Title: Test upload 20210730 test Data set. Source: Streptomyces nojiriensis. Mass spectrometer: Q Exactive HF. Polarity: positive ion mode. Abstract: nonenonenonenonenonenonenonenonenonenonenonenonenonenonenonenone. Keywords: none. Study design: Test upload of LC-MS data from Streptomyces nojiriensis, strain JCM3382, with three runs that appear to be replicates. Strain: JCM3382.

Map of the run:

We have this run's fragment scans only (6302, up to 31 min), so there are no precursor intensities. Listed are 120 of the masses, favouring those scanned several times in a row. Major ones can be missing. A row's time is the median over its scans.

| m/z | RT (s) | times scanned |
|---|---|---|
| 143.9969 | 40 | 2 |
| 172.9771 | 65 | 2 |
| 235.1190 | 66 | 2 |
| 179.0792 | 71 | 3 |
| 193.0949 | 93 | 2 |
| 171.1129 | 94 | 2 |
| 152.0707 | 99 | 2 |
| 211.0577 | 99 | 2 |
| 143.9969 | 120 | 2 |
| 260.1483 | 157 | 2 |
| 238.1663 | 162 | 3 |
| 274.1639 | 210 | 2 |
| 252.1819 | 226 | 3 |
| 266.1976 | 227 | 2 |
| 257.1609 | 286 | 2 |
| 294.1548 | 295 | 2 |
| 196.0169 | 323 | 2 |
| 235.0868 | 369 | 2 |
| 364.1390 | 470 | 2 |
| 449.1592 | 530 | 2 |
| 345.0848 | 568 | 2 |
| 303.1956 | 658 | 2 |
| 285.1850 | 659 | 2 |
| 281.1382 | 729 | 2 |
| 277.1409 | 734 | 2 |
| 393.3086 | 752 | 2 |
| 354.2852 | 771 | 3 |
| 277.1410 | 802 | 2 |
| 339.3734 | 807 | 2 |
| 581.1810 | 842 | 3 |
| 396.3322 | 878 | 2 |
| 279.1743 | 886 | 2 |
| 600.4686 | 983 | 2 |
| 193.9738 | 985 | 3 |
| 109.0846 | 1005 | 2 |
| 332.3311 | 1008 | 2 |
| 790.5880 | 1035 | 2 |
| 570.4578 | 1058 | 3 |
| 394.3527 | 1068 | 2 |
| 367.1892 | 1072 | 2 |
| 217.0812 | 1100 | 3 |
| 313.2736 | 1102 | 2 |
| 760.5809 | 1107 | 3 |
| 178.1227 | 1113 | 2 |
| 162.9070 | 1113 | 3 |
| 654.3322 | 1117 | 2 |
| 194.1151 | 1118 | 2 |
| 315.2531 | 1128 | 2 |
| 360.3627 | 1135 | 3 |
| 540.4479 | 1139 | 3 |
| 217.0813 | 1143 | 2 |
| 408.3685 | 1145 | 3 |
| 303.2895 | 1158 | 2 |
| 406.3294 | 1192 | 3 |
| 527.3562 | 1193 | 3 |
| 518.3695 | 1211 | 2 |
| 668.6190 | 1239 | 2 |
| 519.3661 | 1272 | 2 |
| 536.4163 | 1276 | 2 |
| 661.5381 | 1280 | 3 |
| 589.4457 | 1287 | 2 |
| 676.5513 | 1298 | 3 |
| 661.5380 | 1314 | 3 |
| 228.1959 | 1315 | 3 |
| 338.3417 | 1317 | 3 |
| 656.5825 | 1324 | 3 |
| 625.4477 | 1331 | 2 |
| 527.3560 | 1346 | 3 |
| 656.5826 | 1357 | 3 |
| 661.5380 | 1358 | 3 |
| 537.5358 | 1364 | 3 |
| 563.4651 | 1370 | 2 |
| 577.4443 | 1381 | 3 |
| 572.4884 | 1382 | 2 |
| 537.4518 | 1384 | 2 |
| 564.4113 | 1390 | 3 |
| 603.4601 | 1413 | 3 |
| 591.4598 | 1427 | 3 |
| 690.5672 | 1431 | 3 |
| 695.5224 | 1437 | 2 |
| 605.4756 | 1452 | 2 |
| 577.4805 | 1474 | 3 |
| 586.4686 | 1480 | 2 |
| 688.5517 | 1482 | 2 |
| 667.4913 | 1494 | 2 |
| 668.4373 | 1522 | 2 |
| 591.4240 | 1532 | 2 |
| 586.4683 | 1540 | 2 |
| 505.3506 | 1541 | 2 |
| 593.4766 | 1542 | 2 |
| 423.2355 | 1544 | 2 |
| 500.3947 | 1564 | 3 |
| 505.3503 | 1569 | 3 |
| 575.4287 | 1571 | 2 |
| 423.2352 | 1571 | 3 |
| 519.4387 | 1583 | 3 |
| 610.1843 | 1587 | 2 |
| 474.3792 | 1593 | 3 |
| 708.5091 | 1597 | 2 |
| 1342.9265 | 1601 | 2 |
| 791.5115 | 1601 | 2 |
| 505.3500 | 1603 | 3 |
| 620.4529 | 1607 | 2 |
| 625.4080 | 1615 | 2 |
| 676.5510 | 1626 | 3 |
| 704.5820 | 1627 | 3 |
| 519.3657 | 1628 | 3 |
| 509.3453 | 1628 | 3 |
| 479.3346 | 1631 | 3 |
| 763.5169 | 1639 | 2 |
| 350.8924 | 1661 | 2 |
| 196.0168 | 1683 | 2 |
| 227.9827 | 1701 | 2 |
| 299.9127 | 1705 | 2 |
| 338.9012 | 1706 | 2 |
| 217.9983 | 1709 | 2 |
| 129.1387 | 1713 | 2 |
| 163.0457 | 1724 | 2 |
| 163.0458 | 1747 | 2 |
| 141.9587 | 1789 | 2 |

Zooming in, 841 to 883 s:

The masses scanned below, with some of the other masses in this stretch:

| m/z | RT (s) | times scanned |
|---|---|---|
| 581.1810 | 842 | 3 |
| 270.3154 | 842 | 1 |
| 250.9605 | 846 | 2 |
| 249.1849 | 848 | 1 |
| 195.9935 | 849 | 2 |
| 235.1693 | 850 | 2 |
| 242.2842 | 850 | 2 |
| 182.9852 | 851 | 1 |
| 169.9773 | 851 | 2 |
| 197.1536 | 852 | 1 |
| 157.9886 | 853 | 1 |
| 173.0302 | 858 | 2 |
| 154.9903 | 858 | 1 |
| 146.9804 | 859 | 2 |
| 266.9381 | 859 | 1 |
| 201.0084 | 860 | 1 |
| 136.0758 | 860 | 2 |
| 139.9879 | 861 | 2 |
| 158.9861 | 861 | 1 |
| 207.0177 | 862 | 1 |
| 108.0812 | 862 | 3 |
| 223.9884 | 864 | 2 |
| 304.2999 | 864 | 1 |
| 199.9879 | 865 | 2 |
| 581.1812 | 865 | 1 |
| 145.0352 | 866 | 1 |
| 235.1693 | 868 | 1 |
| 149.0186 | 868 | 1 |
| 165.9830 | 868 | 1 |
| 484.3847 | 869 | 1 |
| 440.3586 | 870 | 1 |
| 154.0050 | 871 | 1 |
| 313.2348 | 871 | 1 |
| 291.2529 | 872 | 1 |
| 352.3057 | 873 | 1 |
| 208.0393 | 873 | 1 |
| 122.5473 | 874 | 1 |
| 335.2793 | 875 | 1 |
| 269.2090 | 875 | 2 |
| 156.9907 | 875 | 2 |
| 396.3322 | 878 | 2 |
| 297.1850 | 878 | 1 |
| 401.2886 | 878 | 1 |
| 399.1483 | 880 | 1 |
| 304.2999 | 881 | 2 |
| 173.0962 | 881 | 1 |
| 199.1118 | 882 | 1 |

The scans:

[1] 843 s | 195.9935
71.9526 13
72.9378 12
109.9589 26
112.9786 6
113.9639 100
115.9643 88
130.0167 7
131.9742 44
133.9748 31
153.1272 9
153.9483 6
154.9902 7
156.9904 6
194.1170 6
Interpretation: Reads as inorganic or metal-containing ion. (p = 0.80)

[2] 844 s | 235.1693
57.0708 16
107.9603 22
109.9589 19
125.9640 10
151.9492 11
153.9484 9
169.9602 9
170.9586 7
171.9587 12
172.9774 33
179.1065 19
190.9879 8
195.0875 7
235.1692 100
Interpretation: Best ion formula, uncertain: C15H23O2+. This spectrum alone may not be enough to confirm it.

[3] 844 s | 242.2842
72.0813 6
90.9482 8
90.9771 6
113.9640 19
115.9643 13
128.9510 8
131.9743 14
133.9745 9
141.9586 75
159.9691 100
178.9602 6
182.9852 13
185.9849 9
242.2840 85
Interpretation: Reads as inorganic or metal-containing ion. (p = 0.80)

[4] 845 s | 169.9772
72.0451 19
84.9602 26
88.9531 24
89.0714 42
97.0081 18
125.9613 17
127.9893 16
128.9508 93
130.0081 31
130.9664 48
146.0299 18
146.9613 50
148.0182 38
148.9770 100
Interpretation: Not annotated.

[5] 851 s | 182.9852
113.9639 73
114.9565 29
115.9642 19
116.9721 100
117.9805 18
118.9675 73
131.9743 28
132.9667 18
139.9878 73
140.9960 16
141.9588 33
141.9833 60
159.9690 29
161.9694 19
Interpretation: Reads as inorganic or metal-containing ion. (p = 0.80)

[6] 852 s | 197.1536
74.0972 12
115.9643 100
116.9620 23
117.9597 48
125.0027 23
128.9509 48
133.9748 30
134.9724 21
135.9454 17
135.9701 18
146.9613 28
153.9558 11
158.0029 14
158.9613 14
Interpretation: Best ion formula, uncertain: C12H21O2+. This spectrum alone may not be enough to confirm it. Much of the strong signal is not assigned to this ion.

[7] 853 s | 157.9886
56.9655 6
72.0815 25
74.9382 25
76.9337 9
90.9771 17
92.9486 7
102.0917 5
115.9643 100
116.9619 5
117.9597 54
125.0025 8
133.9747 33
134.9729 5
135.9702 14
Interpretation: Reads as inorganic or metal-containing ion. (p = 0.80)

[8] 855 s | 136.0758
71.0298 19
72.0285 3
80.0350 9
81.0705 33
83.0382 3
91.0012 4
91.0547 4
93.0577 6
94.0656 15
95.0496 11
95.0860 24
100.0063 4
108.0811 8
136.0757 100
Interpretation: The ion is C8H10NO+. (p = 0.96).
Peak formulas, by exact mass:
  m/z 81.0705 C6H9+
  m/z 91.0547 C7H7+
  m/z 93.0577 C6H7N+•
  m/z 94.0656 C6H8N+
  m/z 95.0496 C6H7O+
  m/z 108.0811 C7H10N+
  m/z 136.0757 precursor

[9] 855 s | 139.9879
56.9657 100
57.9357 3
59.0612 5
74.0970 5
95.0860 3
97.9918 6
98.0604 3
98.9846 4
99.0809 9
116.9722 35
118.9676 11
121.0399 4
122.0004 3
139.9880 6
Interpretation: Reads as inorganic or metal-containing ion. (p = 0.80)

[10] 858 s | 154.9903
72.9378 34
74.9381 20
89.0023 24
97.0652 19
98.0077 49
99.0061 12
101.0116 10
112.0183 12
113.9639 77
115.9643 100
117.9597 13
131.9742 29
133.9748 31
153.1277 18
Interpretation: Reads as inorganic or metal-containing ion. (p = 0.80)

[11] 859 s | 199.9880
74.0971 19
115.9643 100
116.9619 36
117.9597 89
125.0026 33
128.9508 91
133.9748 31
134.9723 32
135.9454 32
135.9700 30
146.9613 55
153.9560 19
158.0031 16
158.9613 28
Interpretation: Reads as inorganic or metal-containing ion. (p = 0.80)

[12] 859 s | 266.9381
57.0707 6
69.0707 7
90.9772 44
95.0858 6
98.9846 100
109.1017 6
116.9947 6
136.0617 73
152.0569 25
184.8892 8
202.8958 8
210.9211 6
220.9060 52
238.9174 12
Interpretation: No annotation.

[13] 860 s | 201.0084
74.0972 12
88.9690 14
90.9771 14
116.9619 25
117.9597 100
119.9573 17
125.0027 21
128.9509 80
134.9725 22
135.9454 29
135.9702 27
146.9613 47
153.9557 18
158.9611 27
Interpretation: Reads as inorganic or metal-containing ion. (p = 0.80)

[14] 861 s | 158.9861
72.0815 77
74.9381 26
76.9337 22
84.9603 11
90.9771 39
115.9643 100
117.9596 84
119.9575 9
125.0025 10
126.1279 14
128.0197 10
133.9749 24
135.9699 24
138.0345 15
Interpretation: Unknown.

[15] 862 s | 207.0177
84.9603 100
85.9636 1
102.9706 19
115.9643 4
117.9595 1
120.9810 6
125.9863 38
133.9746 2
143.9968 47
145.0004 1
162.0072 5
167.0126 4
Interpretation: Reads as inorganic or metal-containing ion. (p = 0.80)

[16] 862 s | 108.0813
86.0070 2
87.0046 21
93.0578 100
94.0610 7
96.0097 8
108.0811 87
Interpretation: Likely N-Methylaniline, CNc1ccccc1 or a close isomer (C7H9N, [M+H]+). (p = 0.83). Likely class: Organonitrogen compounds.
Peak formulas, by exact mass:
  m/z 93.0578 C6H7N+•
  m/z 108.0811 precursor
Chance of each structure for C7H9N [M+H]+:
  N-Methylaniline, CNc1ccccc1, p=0.29
  none of these, p=0.71

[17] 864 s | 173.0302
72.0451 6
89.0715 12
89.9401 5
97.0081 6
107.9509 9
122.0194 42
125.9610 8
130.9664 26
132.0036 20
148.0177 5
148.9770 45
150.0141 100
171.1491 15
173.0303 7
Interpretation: Not annotated.

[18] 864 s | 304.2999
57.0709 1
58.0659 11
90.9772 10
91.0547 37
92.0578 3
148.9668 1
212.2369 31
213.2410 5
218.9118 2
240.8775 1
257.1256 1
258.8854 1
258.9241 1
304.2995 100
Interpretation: [M]+ of C21H38N; a weak lead is Benzododecinium, CCCCCCCCCCCC[N+](C)(C)Cc1ccccc1 or something close to it. This spectrum alone may not be enough to confirm it. (p = 0.58).
Peak formulas, by exact mass:
  m/z 58.0659 C3H8N+
  m/z 91.0547 C7H7+
  m/z 212.2369 C14H30N+
  m/z 304.2995 precursor

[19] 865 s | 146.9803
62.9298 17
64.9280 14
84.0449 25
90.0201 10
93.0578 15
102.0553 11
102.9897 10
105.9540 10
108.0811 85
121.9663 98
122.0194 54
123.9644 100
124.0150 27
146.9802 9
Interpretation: Mass differences fit CO2 to 102.9897.

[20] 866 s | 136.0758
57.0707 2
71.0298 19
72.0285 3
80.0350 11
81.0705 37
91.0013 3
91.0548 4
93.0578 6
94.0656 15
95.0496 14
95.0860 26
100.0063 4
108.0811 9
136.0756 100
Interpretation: The ion is C8H10NO+. (p = 0.96).
Peak formulas, by exact mass:
  m/z 81.0705 C6H9+
  m/z 91.0548 C7H7+
  m/z 93.0578 C6H7N+•
  m/z 94.0656 C6H8N+
  m/z 95.0496 C6H7O+
  m/z 108.0811 C7H10N+
  m/z 136.0756 precursor

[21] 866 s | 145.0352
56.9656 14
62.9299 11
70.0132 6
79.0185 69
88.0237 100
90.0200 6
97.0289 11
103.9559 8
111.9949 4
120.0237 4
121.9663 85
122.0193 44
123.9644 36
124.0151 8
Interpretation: Unknown.

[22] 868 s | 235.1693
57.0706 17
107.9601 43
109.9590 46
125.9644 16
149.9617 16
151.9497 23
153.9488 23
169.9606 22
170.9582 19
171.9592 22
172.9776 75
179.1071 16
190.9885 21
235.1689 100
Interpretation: Best ion formula, uncertain: C15H23O2+. This spectrum alone may not be enough to confirm it. Much of the strong signal is not assigned to this ion.

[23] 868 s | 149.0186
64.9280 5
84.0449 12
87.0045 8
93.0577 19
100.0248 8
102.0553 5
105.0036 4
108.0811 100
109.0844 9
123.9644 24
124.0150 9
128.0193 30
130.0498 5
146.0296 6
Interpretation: Unassigned.

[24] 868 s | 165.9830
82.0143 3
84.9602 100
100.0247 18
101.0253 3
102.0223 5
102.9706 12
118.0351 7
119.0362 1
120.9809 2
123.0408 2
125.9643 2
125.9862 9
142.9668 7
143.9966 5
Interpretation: Reads as inorganic or metal-containing ion. (p = 0.80)

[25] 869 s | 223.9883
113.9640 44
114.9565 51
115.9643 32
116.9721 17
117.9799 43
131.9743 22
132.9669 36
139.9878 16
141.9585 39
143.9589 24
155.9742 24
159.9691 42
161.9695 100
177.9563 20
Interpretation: Reads as inorganic or metal-containing ion. (p = 0.80)

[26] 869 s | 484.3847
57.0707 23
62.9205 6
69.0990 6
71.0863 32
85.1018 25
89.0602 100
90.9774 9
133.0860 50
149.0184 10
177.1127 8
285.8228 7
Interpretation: [M+NH4]+ of C24H50O8; a weak lead is CCCCCCCCCCOCCOCCOCCOCCOCCOCCOCCO or something close to it. (p = 0.69). Likely class: Organooxygen compounds.
Peak formulas, by exact mass:
  m/z 57.0707 C4H9+
  m/z 71.0863 C5H11+
  m/z 85.1018 C6H13+
  m/z 89.0602 C4H9O2+
  m/z 133.0860 C6H13O3+
  m/z 177.1127 C8H17O4+

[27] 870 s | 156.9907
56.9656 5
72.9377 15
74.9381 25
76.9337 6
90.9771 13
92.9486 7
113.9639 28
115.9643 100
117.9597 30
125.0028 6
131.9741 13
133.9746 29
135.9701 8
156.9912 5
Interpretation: Reads as inorganic or metal-containing ion. (p = 0.80)

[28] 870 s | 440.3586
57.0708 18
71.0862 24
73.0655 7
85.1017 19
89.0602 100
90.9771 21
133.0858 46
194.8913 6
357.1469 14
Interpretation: [M+NH4]+ of C22H46O7; a weak lead is CCCCCCCCCCOCCOCCOCCOCCOCCOCCO or something close to it. (p = 0.60). Likely class: Organooxygen compounds.
Peak formulas, by exact mass:
  m/z 57.0708 C4H9+
  m/z 71.0862 C5H11+
  m/z 73.0655 C4H9O+
  m/z 85.1017 C6H13+
  m/z 89.0602 C4H9O2+
  m/z 133.0858 C6H13O3+

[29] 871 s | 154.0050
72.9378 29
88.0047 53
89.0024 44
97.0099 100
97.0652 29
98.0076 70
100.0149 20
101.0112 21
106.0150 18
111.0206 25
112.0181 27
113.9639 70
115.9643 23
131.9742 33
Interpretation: Not annotated.

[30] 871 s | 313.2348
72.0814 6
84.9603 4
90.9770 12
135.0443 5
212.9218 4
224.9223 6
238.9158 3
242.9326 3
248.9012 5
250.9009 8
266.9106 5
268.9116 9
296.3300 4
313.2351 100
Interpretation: Best ion formula, uncertain: C16H34NaO4+. Another ion of the same compound would help confirm this.

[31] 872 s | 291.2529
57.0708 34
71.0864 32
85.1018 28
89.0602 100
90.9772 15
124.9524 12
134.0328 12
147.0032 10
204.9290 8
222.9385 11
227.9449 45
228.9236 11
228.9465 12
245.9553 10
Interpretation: [M+H]+ of C16H34O4; a weak lead is 2-[2-(2-decoxyethoxy)ethoxy]ethanol, CCCCCCCCCCOCCOCCOCCO or something close to it. (p = 0.66). Likely class: Organooxygen compounds.
Peak formulas, by exact mass:
  m/z 57.0708 C4H9+
  m/z 71.0864 C5H11+
  m/z 85.1018 C6H13+

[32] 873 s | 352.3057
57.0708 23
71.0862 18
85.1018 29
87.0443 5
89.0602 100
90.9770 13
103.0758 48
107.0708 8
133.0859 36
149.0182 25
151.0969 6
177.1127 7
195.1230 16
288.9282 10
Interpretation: [M+NH4]+ of C18H38O5; a weak lead is 2-[2-[2-(2-decoxyethoxy)ethoxy]ethoxy]ethanol, CCCCCCCCCCOCCOCCOCCOCCO or something close to it. (p = 0.54). Likely class: Organooxygen compounds.
Peak formulas, by exact mass:
  m/z 57.0708 C4H9+
  m/z 71.0862 C5H11+
  m/z 85.1018 C6H13+
  m/z 87.0443 C4H7O2+
  m/z 103.0758 C5H11O2+
  m/z 107.0708 C4H11O3+
  m/z 151.0969 C6H15O4+
  m/z 195.1230 C8H19O5+

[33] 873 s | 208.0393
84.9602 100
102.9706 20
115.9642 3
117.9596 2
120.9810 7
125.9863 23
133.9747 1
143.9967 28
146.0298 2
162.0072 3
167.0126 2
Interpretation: Reads as calcium adduct ion (CaC7H10N3O2+). (p = 0.80)

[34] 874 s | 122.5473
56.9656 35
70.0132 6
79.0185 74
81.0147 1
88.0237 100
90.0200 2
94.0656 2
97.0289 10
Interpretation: No annotation.

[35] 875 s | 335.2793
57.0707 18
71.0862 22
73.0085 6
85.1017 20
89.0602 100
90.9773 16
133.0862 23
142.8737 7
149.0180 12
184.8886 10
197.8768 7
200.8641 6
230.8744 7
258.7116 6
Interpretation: Appears at about the same time as scan 32, and together they fit one molecule, C18H38O5, as [M+NH4]+ there and [M+H]+ here. The ion is then C18H39O5+.
Peak formulas, by exact mass:
  m/z 57.0707 C4H9+
  m/z 71.0862 C5H11+
  m/z 85.1017 C6H13+

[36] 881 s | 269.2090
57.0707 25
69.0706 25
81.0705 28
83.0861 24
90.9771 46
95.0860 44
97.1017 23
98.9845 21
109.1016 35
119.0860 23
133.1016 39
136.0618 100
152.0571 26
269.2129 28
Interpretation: No annotation.

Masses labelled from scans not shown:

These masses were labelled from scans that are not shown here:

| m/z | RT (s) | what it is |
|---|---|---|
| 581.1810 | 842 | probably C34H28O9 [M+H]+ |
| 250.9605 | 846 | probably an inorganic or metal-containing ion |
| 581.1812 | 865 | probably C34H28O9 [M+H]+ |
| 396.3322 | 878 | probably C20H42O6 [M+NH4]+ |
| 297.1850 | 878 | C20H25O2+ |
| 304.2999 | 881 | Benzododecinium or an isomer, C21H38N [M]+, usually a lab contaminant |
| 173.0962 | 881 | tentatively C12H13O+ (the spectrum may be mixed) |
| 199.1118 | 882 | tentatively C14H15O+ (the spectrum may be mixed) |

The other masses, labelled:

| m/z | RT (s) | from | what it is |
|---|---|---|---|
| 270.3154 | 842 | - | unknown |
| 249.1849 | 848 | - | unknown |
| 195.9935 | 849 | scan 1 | probably an inorganic or metal-containing ion |
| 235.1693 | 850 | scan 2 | tentatively C15H23O2+ |
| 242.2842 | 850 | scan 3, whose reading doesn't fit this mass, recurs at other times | unknown (perhaps background, or a peak's tail) |
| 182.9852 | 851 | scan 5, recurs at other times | probably an inorganic or metal-containing ion (perhaps background, or a peak's tail) |
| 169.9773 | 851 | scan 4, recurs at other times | unknown (perhaps background, or a peak's tail) |
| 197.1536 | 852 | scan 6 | tentatively C12H21O2+ (the spectrum may be mixed) |
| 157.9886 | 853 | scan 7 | probably an inorganic or metal-containing ion |
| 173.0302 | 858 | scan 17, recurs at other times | unknown (perhaps background, or a peak's tail) |
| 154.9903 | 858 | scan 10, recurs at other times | probably an inorganic or metal-containing ion (perhaps background, or a peak's tail) |
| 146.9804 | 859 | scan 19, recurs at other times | unknown (perhaps background, or a peak's tail) |
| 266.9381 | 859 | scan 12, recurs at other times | unknown (perhaps background, or a peak's tail) |
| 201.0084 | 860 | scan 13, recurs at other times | probably an inorganic or metal-containing ion (perhaps background, or a peak's tail) |
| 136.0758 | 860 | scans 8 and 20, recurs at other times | C8H10NO+ (perhaps background, or a peak's tail) |
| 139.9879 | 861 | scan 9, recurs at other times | probably an inorganic or metal-containing ion (perhaps background, or a peak's tail) |
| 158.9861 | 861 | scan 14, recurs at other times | unknown (perhaps background, or a peak's tail) |
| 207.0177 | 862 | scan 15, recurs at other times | probably an inorganic or metal-containing ion (perhaps background, or a peak's tail) |
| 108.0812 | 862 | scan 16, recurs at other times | likely N-Methylaniline or an isomer, C7H9N [M+H]+ (perhaps background, or a peak's tail) |
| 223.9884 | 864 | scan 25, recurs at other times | probably an inorganic or metal-containing ion (perhaps background, or a peak's tail) |
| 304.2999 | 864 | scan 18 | tentatively Benzododecinium or an isomer, C21H38N [M]+, usually a lab contaminant |
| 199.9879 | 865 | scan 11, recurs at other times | probably an inorganic or metal-containing ion (perhaps background, or a peak's tail) |
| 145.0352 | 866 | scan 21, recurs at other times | unknown (perhaps background, or a peak's tail) |
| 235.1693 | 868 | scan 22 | tentatively C15H23O2+ (the spectrum may be mixed) |
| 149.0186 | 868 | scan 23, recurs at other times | unknown (perhaps background, or a peak's tail) |
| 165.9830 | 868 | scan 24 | probably an inorganic or metal-containing ion |
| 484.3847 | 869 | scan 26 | tentatively CCCCCCCCCCOCCOCCOCCOCCOCCOCCOCCO or an isomer, C24H50O8 [M+NH4]+, usually a lab contaminant |
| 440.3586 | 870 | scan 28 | tentatively CCCCCCCCCCOCCOCCOCCOCCOCCOCCO or an isomer, C22H46O7 [M+NH4]+, usually a lab contaminant |
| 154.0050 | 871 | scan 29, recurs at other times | unknown (perhaps background, or a peak's tail) |
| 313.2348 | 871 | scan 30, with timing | probably [M+Na]+ of the molecule that gives 291.2529 (tentatively 2-[2-(2-decoxyethoxy)ethoxy]ethanol or an isomer), usually a lab contaminant |
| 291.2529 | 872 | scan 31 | tentatively 2-[2-(2-decoxyethoxy)ethoxy]ethanol or an isomer, C16H34O4 [M+H]+, usually a lab contaminant |
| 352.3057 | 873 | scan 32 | tentatively 2-[2-[2-(2-decoxyethoxy)ethoxy]ethoxy]ethanol or an isomer, C18H38O5 [M+NH4]+, usually a lab contaminant |
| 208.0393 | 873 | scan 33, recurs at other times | probably a calcium adduct ion (perhaps background, or a peak's tail) |
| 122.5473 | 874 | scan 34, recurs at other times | unknown (perhaps background, or a peak's tail) |
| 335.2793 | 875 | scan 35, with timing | probably [M+H]+ of the molecule that gives 352.3057 (C18H38O5), usually a lab contaminant |
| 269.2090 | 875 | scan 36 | unknown |
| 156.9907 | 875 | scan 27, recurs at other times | probably an inorganic or metal-containing ion (perhaps background, or a peak's tail) |
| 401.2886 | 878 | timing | probably [M+Na]+ of the molecule that gives 396.3322 (C20H42O6) |
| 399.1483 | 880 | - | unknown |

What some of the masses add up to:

- At 872 s, 2 masses probably come from one molecule, tentatively 2-[2-(2-decoxyethoxy)ethoxy]ethanol or an isomer (C16H34O4), usually a lab contaminant: 291.2529 [M+H]+ and 313.2348 [M+Na]+.
- At 873 s, 2 masses probably come from one molecule, tentatively 2-[2-[2-(2-decoxyethoxy)ethoxy]ethoxy]ethanol or an isomer (C18H38O5), usually a lab contaminant: 352.3057 [M+NH4]+ and 335.2793 [M+H]+.
- At 878 s, 2 masses probably come from one molecule, C20H42O6: 396.3322 [M+NH4]+ and 401.2886 [M+Na]+.